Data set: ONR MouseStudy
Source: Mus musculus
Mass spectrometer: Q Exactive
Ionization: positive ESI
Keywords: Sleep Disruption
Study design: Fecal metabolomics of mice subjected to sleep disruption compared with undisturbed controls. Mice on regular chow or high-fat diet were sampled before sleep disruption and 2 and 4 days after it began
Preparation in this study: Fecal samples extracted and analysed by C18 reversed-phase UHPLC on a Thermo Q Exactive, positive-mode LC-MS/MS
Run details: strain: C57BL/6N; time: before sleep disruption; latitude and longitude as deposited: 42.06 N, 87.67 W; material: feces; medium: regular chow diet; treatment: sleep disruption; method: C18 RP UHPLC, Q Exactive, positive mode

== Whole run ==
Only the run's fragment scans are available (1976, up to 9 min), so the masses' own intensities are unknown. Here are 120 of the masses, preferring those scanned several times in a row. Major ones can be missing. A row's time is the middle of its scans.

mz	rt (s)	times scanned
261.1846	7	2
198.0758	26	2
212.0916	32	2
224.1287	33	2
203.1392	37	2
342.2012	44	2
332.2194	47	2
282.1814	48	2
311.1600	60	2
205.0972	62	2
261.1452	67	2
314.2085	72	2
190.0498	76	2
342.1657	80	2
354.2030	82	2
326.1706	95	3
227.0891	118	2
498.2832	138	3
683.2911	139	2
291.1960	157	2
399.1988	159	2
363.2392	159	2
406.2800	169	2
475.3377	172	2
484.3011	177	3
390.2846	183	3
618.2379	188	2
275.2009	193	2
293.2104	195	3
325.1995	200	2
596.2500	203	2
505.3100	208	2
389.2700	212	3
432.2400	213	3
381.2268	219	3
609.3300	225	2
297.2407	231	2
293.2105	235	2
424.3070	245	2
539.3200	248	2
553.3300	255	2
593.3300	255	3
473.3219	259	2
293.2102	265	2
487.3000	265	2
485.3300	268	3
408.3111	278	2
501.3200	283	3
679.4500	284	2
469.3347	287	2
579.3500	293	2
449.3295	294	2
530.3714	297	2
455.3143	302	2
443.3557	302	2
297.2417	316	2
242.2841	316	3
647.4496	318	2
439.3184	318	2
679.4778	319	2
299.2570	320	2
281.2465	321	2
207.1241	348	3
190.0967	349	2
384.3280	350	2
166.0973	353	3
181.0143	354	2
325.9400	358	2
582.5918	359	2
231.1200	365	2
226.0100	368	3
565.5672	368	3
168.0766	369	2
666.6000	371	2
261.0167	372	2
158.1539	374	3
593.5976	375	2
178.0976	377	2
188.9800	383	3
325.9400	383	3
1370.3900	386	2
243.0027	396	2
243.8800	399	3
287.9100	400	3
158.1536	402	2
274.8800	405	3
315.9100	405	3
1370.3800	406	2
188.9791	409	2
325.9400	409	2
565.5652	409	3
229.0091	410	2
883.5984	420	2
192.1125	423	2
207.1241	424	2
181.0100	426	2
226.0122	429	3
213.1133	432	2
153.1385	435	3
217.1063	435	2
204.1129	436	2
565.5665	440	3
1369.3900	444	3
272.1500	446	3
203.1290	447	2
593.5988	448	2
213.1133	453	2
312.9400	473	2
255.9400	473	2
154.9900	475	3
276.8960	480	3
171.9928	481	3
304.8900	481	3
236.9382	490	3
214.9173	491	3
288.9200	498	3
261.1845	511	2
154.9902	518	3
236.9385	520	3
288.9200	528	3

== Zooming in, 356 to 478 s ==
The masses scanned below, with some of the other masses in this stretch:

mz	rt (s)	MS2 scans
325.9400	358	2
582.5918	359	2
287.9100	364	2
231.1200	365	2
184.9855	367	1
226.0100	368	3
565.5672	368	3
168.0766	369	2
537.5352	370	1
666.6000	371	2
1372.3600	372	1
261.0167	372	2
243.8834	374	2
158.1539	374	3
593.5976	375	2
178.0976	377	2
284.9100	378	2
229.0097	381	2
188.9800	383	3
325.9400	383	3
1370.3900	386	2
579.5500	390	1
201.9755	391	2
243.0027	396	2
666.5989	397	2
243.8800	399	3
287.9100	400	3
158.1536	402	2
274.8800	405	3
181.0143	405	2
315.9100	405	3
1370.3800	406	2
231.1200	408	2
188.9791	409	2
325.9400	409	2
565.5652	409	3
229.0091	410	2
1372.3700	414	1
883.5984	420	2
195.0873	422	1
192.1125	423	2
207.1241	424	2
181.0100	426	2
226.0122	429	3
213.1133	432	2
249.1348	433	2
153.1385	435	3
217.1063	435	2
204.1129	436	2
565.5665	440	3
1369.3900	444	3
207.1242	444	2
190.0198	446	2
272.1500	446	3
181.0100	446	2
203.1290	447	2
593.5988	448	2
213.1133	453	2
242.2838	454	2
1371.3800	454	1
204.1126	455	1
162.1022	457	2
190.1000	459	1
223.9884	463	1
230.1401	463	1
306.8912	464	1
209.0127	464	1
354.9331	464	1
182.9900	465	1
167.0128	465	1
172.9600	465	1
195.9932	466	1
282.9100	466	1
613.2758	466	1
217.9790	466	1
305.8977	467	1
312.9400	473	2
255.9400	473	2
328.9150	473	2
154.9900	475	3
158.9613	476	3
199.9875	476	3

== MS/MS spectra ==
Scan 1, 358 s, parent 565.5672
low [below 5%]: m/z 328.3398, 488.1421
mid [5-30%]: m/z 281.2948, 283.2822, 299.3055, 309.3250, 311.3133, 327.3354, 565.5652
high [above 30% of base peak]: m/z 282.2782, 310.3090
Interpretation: [M+H]+ of C36H72N2O2; probably N-[2-(hexadecanoylamino)ethyl]octadecanamide, CCCCCCCCCCCCCCCCCC(=O)NCCNC(=O)CCCCCCCCCCCCCCC or a near isomer. Estimated probability 0.73. Class: Fatty Acyls.
Fragment ions: 565.5652 C36H73N2O2+ (precursor) | 327.3354 C20H43N2O+ | 310.3090 C20H40NO+ | 309.3250 C20H41N2+ | 299.3055 C18H39N2O+ | 282.2782 C18H36NO+ | 281.2948 C18H37N2+

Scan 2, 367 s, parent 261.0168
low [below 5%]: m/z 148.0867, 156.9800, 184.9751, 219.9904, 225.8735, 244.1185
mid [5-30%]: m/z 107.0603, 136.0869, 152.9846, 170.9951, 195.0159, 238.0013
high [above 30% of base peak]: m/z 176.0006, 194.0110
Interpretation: Candidate ion formulas, none certain: C8H9N2O6S+ 0.60. Top candidate: [M+H]+ of C8H8N2O6S. Assuming C8H9N2O6S+: fragments: 194.0110 C5H8NO5S+, 176.0006 C5H6NO4S+, 156.9800 C2H5O6S+, 152.9846 C3H5O5S+, 107.0603 C6H7N2+. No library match.

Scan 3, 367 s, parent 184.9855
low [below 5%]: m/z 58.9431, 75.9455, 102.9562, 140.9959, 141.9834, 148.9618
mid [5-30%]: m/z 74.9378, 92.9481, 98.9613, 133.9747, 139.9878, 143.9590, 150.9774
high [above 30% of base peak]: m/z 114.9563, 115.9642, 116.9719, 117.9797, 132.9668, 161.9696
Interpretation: Likely inorganic or metal-containing ion. Estimated probability 0.80.

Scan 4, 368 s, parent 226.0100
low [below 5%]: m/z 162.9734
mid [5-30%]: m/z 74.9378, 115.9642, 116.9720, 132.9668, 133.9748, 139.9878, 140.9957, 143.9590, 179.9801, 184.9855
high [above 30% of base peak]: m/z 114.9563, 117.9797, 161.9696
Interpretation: Likely inorganic or metal-containing ion. Estimated probability 0.80.

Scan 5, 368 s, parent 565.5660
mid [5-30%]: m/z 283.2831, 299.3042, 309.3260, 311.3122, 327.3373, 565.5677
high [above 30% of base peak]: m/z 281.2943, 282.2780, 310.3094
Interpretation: [M+H]+ of C36H72N2O2; probably N-[2-(hexadecanoylamino)ethyl]octadecanamide, CCCCCCCCCCCCCCCCCC(=O)NCCNC(=O)CCCCCCCCCCCCCCC or a near isomer. Estimated probability 0.73. Class: Fatty Acyls.
Fragment ions: 565.5677 C36H73N2O2+ (precursor) | 327.3373 C20H43N2O+ | 310.3094 C20H40NO+ | 309.3260 C20H41N2+ | 299.3042 C18H39N2O+ | 282.2780 C18H36NO+ | 281.2943 C18H37N2+

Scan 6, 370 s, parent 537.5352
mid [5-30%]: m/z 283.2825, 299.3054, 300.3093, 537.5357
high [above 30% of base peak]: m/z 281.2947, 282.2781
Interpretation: Tentatively N-[2-(hexadecanoylamino)ethyl]hexadecanamide, CCCCCCCCCCCCCCCC(=O)NCCNC(=O)CCCCCCCCCCCCCCC or a related isomer (C34H68N2O2, [M+H]+). Estimated probability 0.68. Class: Fatty Acyls.
Fragment ions: 537.5357 C34H69N2O2+ (precursor) | 299.3054 C18H39N2O+ | 282.2781 C18H36NO+ | 281.2947 C18H37N2+

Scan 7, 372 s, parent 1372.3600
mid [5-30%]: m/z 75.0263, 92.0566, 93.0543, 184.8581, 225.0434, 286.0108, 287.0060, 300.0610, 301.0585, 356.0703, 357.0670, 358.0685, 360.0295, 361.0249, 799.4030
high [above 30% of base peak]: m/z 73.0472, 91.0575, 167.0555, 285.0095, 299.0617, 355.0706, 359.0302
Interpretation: Likely siloxane background ion. Estimated probability 0.95.

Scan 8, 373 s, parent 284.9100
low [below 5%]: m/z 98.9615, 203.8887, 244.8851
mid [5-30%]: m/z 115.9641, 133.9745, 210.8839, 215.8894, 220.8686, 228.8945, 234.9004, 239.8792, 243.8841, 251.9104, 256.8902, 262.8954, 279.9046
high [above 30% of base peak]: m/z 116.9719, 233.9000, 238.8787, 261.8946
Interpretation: Likely inorganic or metal-containing ion. Estimated probability 0.80.

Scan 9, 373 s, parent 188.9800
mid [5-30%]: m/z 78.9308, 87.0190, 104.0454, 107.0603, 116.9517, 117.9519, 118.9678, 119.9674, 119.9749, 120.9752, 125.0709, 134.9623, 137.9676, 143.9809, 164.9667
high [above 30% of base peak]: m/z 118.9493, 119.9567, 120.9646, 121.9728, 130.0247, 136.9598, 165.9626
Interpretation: Likely inorganic or metal-containing ion. Estimated probability 0.80.

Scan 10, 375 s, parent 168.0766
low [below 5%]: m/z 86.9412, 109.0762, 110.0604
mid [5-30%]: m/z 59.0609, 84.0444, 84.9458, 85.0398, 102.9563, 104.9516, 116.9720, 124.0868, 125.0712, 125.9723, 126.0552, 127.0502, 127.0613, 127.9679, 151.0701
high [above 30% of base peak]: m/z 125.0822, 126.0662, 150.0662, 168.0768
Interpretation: C7H10N3O2+; most likely C7H9N3O2 as [M+H]+. No structure assigned. Estimated probability 0.86.
Fragment ions: 168.0768 C7H10N3O2+ (precursor) | 150.0662 C7H8N3O+ loss of H2O | 127.0502 C5H7N2O2+ loss of C2H3N | 126.0662 C5H8N3O+ loss of C2H2O | 126.0552 C6H8NO2+ loss of CH2N2 | 125.0712 C6H9N2O+ loss of HNCO | 124.0868 C6H10N3+ loss of CO2 | 110.0604 C6H8NO+ loss of CH2N2O | 109.0762 C6H9N2+ loss of CHNO2 | 85.0398 C3H5N2O+ loss of C4H5NO | 84.0444 C4H6NO+ loss of C3H4N2O | 59.0609 C2H7N2+

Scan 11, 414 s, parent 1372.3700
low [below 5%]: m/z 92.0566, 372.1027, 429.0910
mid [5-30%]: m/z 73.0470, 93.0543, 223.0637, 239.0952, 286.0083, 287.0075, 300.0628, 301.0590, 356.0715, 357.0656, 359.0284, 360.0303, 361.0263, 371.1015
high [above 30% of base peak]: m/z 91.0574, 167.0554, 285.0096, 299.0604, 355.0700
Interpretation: Likely siloxane background ion. Estimated probability 0.95.

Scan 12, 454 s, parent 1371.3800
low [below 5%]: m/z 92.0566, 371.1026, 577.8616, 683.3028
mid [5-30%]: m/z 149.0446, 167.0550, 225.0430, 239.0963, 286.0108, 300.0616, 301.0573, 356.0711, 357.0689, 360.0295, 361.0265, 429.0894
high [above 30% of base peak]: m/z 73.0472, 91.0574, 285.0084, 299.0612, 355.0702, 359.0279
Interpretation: Likely siloxane background ion. Estimated probability 0.95.

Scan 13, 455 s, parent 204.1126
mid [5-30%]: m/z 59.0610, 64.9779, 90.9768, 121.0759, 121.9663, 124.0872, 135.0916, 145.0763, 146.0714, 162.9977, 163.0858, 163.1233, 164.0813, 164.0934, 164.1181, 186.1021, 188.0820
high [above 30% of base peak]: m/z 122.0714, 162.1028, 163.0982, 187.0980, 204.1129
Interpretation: Best ion formula, uncertain: C11H14N3O+. Estimated probability 0.52.
Fragment ions: 204.1129 C11H14N3O+ (precursor) | 188.0820 C10H10N3O+ loss of CH4 | 186.1021 C11H12N3+ loss of H2O | 164.0934 C9H12N2O+• | 164.0813 C8H10N3O+ loss of C3H4 | 163.0982 C10H13NO+• | 163.0858 C9H11N2O+ loss of C2H3N | 162.1028 C9H12N3+ loss of C2H2O | 146.0714 C8H8N3+ loss of C3H6O | 145.0763 C9H9N2+ loss of C2H5NO | 135.0916 C8H11N2+ loss of C3H3NO | 124.0872 C6H10N3+ loss of C5H4O | 122.0714 C6H8N3+ loss of C5H6O | 121.0759 C7H9N2+ loss of C4H5NO | 59.0610 C2H7N2+

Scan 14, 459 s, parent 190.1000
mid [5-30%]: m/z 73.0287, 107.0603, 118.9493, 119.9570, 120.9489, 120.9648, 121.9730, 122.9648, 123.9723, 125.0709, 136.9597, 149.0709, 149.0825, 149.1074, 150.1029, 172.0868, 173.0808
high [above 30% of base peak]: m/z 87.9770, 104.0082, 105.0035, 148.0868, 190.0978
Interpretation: No formula scored well. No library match.

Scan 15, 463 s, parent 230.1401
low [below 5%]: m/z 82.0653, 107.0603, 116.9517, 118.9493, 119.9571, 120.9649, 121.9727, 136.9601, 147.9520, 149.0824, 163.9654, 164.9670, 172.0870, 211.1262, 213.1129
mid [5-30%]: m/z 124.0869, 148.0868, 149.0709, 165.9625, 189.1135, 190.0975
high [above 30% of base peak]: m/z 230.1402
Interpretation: The ion is C12H16N5+.

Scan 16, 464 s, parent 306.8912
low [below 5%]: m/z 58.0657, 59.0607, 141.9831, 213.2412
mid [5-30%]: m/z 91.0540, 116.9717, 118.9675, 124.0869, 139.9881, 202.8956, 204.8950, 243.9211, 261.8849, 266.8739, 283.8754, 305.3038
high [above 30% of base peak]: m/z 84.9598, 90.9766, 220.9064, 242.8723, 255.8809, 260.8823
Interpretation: Likely inorganic or metal-containing ion. Estimated probability 0.80.

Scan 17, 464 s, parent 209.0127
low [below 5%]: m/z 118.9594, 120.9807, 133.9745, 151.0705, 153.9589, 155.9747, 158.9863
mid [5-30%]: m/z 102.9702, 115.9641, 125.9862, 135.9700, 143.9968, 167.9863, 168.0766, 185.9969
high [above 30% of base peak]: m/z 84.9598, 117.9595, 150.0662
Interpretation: Likely inorganic or metal-containing ion. Estimated probability 0.80.

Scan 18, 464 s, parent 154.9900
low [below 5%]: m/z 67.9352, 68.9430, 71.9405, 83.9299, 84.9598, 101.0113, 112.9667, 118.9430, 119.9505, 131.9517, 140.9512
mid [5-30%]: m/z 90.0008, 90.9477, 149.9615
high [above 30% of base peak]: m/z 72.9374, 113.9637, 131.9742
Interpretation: Likely inorganic or metal-containing ion. Estimated probability 0.80.

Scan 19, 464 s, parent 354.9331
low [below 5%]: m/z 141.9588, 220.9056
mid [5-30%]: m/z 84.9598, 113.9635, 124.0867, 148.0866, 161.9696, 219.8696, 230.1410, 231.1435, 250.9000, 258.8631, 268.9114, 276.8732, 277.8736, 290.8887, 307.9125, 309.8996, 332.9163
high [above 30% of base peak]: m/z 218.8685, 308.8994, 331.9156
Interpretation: Likely inorganic or metal-containing ion. Estimated probability 0.80.

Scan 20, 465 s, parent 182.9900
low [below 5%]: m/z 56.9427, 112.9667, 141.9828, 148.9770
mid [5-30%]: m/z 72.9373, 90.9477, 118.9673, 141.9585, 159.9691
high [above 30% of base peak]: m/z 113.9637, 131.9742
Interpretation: Likely inorganic or metal-containing ion. Estimated probability 0.80.

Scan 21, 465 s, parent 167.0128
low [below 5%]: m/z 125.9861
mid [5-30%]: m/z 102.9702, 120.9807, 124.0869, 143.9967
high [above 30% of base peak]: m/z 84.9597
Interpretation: Likely inorganic or metal-containing ion. Estimated probability 0.80.

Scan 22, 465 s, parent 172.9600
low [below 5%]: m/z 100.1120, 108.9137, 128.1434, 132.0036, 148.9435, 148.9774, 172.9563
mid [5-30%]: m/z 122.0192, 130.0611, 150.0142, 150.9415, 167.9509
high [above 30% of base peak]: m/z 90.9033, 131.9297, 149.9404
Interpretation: Likely inorganic or metal-containing ion. Estimated probability 0.80.

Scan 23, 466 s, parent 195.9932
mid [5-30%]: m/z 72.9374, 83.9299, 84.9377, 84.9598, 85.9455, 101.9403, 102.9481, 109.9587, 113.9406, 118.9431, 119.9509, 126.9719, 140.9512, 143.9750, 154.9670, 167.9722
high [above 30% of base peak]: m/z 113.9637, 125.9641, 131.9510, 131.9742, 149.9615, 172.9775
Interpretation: Likely inorganic or metal-containing ion. Estimated probability 0.80.

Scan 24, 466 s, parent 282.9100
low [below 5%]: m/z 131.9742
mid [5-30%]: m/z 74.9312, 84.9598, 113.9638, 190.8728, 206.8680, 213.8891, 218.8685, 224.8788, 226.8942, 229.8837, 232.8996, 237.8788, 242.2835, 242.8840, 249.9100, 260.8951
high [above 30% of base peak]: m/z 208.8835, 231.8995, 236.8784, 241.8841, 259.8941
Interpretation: Likely inorganic or metal-containing ion. Estimated probability 0.80.

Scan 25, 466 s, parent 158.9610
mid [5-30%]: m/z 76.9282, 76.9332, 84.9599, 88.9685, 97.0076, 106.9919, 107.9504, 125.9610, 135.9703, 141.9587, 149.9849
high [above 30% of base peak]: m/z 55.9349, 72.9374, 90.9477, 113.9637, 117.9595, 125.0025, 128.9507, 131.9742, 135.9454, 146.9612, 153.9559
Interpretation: Likely inorganic or metal-containing ion. Estimated probability 0.80.

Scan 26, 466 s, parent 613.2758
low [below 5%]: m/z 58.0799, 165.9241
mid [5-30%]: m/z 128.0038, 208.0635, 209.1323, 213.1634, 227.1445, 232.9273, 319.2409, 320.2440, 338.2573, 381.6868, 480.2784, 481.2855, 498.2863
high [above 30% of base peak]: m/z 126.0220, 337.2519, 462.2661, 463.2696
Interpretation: Tentatively 3-Sulfocholyltaurine, CC(CCC(=O)NCCS(=O)(=O)O)C1CCC2C3C(O)CC4CC(OS(=O)(=O)O)CCC4(C)C3CC(O)C12C or a related isomer (C26H45NO10S2, [M+NH4]+). Estimated probability 0.52. Class: Steroids and steroid derivatives.
Candidates for C26H45NO10S2 [M+NH4]+, with the chance of each: 3-Sulfocholyltaurine, CC(CCC(=O)NCCS(=O)(=O)O)C1CCC2C3C(O)CC4CC(OS(=O)(=O)O)CCC4(C)C3CC(O)C12C (0.28) | CC(CCC(=O)NCCS(=O)(=O)O)C1CCC2C3C(OS(=O)(=O)O)CC4CC(O)CCC4(C)C3CC(O)C12C (0.14) | CC(CCC(=O)NCCS(=O)(=O)O)C1CCC2C3C(O)CC4CC(O)CCC4(C)C3CC(OS(=O)(=O)O)C12C (in silico) (0.03) | not listed (0.55)
Fragment ions: 481.2855 C23H45O8S+ | 227.1445 C16H19O+ | 213.1634 C16H21+ | 208.0635 C7H14NO4S+ | 126.0220 C2H8NO3S+

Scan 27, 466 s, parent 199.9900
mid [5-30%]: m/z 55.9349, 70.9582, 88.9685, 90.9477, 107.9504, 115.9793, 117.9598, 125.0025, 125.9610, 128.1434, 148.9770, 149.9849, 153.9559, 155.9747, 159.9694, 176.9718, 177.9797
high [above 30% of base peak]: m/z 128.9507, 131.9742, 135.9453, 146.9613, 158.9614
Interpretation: Likely inorganic or metal-containing ion. Estimated probability 0.80.

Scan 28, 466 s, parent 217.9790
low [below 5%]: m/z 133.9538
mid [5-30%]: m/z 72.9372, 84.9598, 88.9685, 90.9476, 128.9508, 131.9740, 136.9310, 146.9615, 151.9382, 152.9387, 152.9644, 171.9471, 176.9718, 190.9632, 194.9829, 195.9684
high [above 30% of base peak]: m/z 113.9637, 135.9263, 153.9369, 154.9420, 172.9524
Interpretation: Likely inorganic or metal-containing ion. Estimated probability 0.80.

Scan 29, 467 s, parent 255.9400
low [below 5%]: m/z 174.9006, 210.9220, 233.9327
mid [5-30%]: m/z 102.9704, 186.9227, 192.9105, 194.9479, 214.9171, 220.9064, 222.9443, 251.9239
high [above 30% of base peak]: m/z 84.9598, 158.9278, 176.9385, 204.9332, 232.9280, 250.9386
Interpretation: Likely inorganic or metal-containing ion. Estimated probability 0.80.

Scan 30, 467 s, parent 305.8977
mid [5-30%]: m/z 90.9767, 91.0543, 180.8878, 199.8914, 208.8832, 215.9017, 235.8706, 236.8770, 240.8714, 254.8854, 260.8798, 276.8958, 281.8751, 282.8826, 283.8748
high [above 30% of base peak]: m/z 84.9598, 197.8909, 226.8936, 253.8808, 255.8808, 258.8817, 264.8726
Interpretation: Likely inorganic or metal-containing ion. Estimated probability 0.80.

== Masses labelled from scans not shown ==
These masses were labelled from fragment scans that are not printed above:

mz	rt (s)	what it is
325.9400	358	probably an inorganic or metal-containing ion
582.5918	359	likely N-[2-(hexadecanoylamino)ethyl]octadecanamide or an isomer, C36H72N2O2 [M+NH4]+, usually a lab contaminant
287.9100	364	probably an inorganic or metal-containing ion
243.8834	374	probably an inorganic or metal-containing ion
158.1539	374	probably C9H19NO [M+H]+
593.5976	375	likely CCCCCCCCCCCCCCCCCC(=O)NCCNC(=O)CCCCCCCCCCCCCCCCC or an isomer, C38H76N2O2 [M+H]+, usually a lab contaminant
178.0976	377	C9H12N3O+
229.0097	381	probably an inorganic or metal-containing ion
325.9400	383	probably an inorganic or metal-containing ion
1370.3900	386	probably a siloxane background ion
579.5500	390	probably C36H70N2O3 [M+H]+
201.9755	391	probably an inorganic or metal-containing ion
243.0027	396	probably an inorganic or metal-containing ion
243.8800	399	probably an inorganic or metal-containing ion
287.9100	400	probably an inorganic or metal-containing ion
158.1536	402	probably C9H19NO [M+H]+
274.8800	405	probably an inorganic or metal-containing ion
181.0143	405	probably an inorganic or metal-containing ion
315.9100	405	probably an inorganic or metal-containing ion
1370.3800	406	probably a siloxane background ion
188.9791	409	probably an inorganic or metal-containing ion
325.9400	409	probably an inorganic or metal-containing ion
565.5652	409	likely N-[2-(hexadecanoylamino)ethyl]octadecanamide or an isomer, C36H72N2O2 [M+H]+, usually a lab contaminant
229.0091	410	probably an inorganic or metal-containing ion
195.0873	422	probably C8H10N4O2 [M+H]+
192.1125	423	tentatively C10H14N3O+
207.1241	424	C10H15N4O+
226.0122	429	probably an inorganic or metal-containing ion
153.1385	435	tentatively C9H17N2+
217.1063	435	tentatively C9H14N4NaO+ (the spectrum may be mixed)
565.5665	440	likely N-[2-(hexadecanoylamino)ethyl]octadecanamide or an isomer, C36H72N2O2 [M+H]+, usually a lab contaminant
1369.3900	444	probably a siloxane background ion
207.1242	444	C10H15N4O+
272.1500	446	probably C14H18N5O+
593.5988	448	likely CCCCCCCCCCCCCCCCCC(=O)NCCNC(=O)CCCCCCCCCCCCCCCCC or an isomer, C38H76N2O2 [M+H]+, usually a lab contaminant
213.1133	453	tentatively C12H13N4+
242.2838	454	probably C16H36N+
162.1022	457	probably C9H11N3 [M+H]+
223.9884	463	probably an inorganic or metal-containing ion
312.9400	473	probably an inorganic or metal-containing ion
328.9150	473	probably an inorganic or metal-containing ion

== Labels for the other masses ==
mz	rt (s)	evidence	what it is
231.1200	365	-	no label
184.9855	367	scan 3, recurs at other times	probably an inorganic or metal-containing ion (perhaps background, or a peak's tail)
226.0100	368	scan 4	probably an inorganic or metal-containing ion
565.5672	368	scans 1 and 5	likely N-[2-(hexadecanoylamino)ethyl]octadecanamide or an isomer, C36H72N2O2 [M+H]+, usually a lab contaminant
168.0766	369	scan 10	probably C7H9N3O2 [M+H]+
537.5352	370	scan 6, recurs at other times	tentatively N-[2-(hexadecanoylamino)ethyl]hexadecanamide or an isomer, C34H68N2O2 [M+H]+, usually a lab contaminant (perhaps background, or a peak's tail)
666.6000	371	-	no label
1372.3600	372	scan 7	probably a siloxane background ion
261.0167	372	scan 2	no label
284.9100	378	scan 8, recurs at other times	probably an inorganic or metal-containing ion (perhaps background, or a peak's tail)
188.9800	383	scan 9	probably an inorganic or metal-containing ion
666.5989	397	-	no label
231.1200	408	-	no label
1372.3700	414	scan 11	probably a siloxane background ion
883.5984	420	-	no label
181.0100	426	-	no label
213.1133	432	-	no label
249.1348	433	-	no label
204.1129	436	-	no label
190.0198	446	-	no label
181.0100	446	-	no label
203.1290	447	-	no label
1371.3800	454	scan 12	probably a siloxane background ion
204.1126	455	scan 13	tentatively C11H14N3O+
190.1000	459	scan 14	no label
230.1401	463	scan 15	probably C12H16N5+
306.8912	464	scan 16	probably an inorganic or metal-containing ion
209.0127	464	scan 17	probably an inorganic or metal-containing ion
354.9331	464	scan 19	probably an inorganic or metal-containing ion
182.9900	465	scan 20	probably an inorganic or metal-containing ion
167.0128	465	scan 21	probably an inorganic or metal-containing ion
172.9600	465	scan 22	probably an inorganic or metal-containing ion
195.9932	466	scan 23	probably an inorganic or metal-containing ion
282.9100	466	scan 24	probably an inorganic or metal-containing ion
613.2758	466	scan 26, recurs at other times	tentatively 3-Sulfocholyltaurine or an isomer, C26H45NO10S2 [M+NH4]+ (perhaps background, or a peak's tail)
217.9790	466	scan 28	probably an inorganic or metal-containing ion
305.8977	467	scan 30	probably an inorganic or metal-containing ion
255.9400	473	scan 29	probably an inorganic or metal-containing ion
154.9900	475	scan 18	probably an inorganic or metal-containing ion
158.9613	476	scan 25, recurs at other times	probably an inorganic or metal-containing ion (perhaps background, or a peak's tail)
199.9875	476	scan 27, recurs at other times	probably an inorganic or metal-containing ion (perhaps background, or a peak's tail)